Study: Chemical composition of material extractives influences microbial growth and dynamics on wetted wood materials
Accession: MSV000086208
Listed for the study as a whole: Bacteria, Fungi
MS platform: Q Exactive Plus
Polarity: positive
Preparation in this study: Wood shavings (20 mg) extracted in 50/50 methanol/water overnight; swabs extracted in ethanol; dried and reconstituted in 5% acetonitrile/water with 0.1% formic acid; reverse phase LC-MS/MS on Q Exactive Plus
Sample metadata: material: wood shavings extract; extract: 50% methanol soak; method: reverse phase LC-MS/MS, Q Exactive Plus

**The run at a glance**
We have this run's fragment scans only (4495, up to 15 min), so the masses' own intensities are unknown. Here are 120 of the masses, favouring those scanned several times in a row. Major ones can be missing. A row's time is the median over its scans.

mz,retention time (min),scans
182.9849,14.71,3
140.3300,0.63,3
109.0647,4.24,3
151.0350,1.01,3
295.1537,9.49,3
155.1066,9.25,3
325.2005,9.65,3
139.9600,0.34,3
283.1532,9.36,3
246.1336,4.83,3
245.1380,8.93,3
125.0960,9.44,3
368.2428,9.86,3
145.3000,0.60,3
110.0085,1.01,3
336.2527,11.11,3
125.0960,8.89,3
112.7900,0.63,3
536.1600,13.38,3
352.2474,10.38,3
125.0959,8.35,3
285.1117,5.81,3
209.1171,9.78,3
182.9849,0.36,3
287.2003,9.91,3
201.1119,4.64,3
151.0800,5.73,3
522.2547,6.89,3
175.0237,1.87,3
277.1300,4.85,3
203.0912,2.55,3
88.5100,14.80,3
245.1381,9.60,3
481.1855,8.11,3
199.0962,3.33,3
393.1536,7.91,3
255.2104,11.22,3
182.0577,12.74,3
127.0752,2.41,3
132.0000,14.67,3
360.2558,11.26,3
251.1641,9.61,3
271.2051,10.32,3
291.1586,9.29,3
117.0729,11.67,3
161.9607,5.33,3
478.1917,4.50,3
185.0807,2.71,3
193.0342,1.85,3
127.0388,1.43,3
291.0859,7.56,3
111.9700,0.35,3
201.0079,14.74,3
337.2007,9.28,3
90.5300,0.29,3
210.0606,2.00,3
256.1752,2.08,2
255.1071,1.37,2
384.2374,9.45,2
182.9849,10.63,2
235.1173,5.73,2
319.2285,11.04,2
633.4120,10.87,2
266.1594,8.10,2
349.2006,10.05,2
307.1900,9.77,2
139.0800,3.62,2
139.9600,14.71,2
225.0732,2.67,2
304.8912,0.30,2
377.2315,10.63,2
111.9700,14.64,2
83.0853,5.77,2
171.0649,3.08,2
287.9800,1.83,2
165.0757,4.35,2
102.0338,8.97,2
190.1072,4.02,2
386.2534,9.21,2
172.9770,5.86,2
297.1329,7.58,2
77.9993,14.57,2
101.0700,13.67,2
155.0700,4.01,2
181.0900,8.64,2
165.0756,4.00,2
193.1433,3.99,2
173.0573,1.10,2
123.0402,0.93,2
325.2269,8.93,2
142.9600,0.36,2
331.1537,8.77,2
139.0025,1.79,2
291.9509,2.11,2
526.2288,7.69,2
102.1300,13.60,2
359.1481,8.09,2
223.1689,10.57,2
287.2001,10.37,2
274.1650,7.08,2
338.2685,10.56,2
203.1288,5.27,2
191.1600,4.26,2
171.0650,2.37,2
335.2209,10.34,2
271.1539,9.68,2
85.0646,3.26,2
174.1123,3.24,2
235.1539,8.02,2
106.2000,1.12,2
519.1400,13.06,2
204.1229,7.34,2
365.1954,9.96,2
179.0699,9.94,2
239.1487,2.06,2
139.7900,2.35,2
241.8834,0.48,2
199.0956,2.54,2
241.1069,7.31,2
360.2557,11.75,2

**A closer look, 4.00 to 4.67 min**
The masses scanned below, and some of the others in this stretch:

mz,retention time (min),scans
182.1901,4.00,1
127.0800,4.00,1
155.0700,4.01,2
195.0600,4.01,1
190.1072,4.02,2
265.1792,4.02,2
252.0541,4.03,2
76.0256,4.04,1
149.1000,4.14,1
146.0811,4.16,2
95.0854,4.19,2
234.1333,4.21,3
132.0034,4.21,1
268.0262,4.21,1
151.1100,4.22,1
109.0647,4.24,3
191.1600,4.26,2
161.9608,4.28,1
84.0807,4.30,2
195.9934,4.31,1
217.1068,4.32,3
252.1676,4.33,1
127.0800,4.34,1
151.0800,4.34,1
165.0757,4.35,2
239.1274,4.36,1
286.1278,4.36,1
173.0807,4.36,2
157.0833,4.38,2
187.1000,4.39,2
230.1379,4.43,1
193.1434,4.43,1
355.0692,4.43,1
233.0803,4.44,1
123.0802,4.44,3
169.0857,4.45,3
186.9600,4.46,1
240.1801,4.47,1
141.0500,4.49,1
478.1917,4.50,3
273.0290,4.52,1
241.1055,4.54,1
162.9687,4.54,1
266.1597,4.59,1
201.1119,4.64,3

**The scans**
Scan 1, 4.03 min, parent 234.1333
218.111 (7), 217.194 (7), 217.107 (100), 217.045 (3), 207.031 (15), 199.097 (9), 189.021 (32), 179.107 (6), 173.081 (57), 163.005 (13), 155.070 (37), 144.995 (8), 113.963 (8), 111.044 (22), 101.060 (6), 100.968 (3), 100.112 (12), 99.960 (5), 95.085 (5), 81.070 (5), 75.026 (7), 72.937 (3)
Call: Composition C10H20NO5+; not identified further. Estimated probability 1.00.

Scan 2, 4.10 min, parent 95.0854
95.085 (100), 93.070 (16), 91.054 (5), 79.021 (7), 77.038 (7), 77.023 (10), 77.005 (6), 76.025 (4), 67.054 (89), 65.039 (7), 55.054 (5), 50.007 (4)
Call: Composition C7H11+; not identified further. Estimated probability 1.00.

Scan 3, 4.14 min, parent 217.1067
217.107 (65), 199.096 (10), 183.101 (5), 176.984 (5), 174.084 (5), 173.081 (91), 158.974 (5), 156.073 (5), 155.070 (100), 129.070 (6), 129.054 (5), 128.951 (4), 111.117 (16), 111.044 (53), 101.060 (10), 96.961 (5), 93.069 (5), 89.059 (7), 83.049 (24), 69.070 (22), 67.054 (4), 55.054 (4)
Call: Composition C10H17O5+; not identified further. Estimated probability 0.93.

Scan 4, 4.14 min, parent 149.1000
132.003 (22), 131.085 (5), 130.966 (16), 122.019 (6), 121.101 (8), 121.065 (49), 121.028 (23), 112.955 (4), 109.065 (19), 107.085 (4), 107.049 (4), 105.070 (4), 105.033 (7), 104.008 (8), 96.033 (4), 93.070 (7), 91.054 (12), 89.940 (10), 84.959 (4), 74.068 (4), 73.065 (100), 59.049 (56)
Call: Fragments with one fitting formula: 73.065 C4H9O+, 59.049 C3H7O+. No confident formula. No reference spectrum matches.

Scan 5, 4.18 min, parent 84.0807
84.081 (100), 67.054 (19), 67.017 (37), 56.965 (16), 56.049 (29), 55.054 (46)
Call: Composition C5H10N+; not identified further. Estimated probability 1.00.

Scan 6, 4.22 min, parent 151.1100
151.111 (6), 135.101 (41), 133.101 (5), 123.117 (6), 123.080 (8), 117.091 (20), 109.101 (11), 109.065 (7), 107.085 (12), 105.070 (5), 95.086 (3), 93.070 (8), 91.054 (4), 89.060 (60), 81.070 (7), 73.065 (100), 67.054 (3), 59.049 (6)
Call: Composition C10H15O+; not identified further. Estimated probability 0.92.

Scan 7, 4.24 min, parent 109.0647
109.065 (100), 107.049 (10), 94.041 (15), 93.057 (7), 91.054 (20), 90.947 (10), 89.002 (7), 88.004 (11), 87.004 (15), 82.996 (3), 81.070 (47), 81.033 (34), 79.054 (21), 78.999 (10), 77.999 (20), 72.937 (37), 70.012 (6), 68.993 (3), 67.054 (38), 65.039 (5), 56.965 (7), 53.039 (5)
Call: Likely formula C7H8O ([M+H]+, ion C7H9O+). Estimated probability 0.93.
Possible structures for C7H8O [M+H]+ (probability):
- 2-Allylfuran, C=CCc1ccco1 0.06
- 3-prop-2-enylfuran, C=CCc1ccoc1 0.04
- other 0.90

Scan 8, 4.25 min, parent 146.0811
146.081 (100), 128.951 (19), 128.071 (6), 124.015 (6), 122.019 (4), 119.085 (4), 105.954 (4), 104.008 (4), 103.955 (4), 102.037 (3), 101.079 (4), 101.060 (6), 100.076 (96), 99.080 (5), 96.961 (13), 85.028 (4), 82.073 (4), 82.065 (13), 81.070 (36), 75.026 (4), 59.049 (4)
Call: Likely formula C6H11NO3 ([M+H]+, ion C6H12NO3+). Estimated probability 0.93. Class: Carboxylic acids and derivatives.

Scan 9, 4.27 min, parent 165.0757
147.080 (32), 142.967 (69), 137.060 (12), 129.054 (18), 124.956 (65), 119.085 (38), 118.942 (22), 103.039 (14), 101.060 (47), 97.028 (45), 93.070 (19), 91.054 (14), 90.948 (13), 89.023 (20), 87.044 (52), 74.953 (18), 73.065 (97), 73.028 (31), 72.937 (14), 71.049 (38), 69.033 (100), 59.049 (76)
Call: Peaks explained: 73.065 C4H9O+, 69.033 C4H5O+. Likely formula C6H12O5 ([M+H]+, ion C6H13O5+). Estimated probability 0.95.
Possible structures for C6H12O5 [M+H]+ (probability):
- 2-o-methylxylose, COC(C=O)C(O)C(O)CO 0.04
- 3,3,4-trihydroxy-2-methoxypentanal, COC(C=O)C(O)(O)C(C)O 0.03
- 3-O-Methyl-xylose, COC(C(O)C=O)C(O)CO 0.03
- COC(C(=O)O)C(O)C(C)O (in silico) 0.03
- other 0.87

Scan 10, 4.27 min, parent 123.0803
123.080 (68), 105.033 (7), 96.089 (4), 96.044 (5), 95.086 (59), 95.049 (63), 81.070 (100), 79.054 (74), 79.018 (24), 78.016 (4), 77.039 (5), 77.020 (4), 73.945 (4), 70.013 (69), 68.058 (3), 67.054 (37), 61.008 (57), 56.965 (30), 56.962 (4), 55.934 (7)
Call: Likely formula C8H10O ([M+H]+, ion C8H11O+). Estimated probability 0.95.
Possible structures for C8H10O [M+H]+ (probability):
- 1-Phenylethanol, CC(O)c1ccccc1 0.04
- 2-Methylbenzyl alcohol, Cc1ccccc1CO 0.04
- 3-methylbenzyl alcohol, Cc1cccc(CO)c1 0.04
- other 0.88

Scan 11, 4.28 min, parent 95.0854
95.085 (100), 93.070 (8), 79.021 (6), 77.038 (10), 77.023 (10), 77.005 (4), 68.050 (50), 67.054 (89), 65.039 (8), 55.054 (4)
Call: Fragment formulas: 67.054 C5H7+, 65.039 C5H5+. Composition C7H11+; not identified further. Estimated probability 1.00.

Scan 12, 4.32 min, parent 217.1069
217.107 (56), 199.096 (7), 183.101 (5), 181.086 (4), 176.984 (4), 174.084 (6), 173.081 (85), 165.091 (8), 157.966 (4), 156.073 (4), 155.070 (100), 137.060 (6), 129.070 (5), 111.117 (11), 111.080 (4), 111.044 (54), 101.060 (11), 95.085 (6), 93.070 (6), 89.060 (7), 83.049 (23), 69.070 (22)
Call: Fragment formulas: 173.081 C8H13O4+, 155.070 C8H11O3+, 111.044 C6H7O2+, 101.060 C5H9O2+, 83.049 C5H7O+, 69.070 C5H9+. Composition C10H17O5+; not identified further. Estimated probability 0.99.

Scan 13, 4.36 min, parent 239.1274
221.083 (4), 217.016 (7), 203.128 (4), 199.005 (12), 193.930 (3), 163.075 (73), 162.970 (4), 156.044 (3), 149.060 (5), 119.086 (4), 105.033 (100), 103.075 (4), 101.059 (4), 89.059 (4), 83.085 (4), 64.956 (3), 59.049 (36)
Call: Fragments: 163.075 C10H11O2+, 149.060 C9H9O2+, 105.033 C7H5O+, 89.059 C4H9O2+, 83.085 C6H11+, 59.049 C3H7O+. Likely formula C13H18O4 ([M+H]+, ion C13H19O4+). Estimated probability 0.97.
Possible structures for C13H18O4 [M+H]+ (probability):
- 2-[2-(2-methoxyethoxy)ethoxy]-1-phenylethanone, COCCOCCOCC(=O)c1ccccc1 0.14
- 1-(2-hydroxypropoxy)propan-2-yl benzoate, CC(O)COCC(C)OC(=O)c1ccccc1 0.09
- other 0.77

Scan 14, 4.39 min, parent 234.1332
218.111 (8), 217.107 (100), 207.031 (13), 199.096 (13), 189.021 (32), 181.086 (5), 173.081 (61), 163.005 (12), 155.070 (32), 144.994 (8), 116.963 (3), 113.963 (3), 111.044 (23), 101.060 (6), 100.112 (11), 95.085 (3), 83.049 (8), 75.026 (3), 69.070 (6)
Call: Composition C10H20NO5+; not identified further. Estimated probability 1.00.

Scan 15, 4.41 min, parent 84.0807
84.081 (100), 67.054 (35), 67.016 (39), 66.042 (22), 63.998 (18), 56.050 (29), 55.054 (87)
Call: Composition C5H10N+; not identified further. Estimated probability 1.00.

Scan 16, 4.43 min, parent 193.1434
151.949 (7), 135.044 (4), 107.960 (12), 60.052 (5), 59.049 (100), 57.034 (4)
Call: Likely formula C9H20O4 ([M+H]+, ion C9H21O4+). Estimated probability 0.95.
Possible structures for C9H20O4 [M+H]+ (probability):
- 2-[2-(2-hydroxypropoxy)propoxy]propan-1-ol, CC(O)COC(C)COC(C)CO 0.26
- 3-[3-(3-hydroxypropoxy)propoxy]propan-1-ol, OCCCOCCCOCCCO 0.03
- other 0.71

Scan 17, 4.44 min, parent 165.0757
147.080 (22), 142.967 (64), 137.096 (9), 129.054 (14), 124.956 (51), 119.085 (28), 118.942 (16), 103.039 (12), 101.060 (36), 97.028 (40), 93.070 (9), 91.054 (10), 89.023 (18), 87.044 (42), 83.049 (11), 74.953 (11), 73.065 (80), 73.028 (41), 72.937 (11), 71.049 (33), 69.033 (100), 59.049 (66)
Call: Assigned ions: 73.065 C4H9O+, 69.033 C4H5O+, 59.049 C3H7O+. Likely formula C6H12O5 ([M+H]+, ion C6H13O5+). Estimated probability 0.96.
Possible structures for C6H12O5 [M+H]+ (probability):
- 2-o-methylxylose, COC(C=O)C(O)C(O)CO 0.04
- 3,3,4-trihydroxy-2-methoxypentanal, COC(C=O)C(O)(O)C(C)O 0.03
- 3-O-Methyl-xylose, COC(C(O)C=O)C(O)CO 0.03
- COC(C(=O)O)C(O)C(C)O (in silico) 0.03
- other 0.87

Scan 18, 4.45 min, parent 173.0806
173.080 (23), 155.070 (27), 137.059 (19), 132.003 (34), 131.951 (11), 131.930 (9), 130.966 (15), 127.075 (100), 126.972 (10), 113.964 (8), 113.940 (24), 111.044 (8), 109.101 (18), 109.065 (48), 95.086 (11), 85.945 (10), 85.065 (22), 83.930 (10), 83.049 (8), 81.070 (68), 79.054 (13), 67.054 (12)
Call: Composition C8H13O4+; not identified further. Possibly formed in the source. Estimated probability 1.00.

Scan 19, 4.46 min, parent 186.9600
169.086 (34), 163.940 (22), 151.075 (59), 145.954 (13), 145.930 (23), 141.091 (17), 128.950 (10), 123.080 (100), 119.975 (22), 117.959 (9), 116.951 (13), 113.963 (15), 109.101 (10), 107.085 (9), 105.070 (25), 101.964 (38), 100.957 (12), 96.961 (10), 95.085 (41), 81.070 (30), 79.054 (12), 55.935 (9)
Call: Reads as inorganic or metal-containing ion. A better scan would help confirm this. Estimated probability 0.78.

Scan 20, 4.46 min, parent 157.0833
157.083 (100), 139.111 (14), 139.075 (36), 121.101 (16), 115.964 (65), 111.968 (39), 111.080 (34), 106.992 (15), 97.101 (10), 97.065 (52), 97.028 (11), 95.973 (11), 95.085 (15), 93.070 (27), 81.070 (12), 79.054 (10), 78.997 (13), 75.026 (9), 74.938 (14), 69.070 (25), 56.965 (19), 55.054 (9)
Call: Composition C6H14NaO3+; not identified further. Another ion of the same compound would help confirm this.

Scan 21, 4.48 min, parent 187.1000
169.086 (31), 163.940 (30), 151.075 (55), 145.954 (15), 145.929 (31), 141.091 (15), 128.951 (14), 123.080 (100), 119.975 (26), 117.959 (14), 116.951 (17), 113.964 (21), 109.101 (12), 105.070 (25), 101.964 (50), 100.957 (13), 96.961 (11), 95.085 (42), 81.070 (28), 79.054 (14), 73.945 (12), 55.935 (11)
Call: Fragments with one fitting formula: 109.101 C8H13+, 95.085 C7H11+, 81.070 C6H9+, 79.054 C6H7+. No confident formula. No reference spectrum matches.

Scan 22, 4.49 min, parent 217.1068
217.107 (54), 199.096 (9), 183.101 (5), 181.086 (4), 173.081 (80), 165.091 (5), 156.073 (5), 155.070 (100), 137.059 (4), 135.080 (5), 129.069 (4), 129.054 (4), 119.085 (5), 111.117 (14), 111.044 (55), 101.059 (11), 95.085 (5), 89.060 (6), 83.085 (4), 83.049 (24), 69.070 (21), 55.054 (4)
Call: Composition C10H17O5+; not identified further. Estimated probability 0.93.

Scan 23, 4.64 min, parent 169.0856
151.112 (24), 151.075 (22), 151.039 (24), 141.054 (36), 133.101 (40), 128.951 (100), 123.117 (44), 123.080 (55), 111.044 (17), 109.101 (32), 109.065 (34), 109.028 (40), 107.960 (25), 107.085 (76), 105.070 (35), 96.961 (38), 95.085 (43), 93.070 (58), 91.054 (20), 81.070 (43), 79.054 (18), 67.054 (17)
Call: Neutral losses: C2H4 to 141.054, CH2O2 to 123.080, CH2O2 + H2O to 105.070, C2H2O3 to 95.085. Fragment formulas: 123.080 C8H11O+, 107.085 C8H11+, 93.070 C7H9+, 81.070 C6H9+. Likely formula C9H12O3 ([M+H]+, ion C9H13O3+). Estimated probability 0.77.

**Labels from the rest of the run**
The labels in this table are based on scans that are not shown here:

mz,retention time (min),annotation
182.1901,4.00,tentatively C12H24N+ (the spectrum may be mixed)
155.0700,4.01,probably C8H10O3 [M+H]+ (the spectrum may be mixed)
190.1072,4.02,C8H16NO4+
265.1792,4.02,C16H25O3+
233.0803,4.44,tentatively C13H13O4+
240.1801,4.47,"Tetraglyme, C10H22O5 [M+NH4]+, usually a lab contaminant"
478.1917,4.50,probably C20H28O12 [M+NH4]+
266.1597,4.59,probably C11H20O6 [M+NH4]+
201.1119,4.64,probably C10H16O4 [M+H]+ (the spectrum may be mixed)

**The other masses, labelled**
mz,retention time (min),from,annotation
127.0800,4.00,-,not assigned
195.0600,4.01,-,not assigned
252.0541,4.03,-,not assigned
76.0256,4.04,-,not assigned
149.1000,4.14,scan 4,not assigned
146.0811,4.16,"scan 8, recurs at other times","probably C6H11NO3 [M+H]+ (perhaps background, or a peak's tail)"
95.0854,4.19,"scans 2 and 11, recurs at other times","C7H11+ (perhaps background, or a peak's tail)"
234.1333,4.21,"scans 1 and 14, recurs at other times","C10H20NO5+ (perhaps background, or a peak's tail)"
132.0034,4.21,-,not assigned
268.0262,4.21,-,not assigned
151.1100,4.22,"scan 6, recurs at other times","C10H15O+ (perhaps background, or a peak's tail)"
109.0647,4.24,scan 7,probably C7H8O [M+H]+
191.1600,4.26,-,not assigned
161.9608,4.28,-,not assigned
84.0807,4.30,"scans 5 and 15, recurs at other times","C5H10N+ (perhaps background, or a peak's tail)"
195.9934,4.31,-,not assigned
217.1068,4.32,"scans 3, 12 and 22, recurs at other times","C10H17O5+ (perhaps background, or a peak's tail)"
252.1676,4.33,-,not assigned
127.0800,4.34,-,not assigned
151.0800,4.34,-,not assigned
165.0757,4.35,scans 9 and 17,probably C6H12O5 [M+H]+
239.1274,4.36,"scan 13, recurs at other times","probably C13H18O4 [M+H]+ (perhaps background, or a peak's tail)"
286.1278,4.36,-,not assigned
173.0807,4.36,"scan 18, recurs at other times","C8H13O4+ (perhaps background, or a peak's tail)"
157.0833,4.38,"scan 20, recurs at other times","probably C6H14NaO3+ (perhaps background, or a peak's tail)"
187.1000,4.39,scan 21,not assigned
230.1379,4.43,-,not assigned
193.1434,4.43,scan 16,probably C9H20O4 [M+H]+
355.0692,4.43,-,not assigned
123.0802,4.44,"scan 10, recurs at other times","probably C8H10O [M+H]+ (perhaps background, or a peak's tail)"
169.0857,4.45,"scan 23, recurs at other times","probably C9H12O3 [M+H]+ (perhaps background, or a peak's tail)"
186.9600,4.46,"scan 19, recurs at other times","probably an inorganic or metal-containing ion (perhaps background, or a peak's tail)"
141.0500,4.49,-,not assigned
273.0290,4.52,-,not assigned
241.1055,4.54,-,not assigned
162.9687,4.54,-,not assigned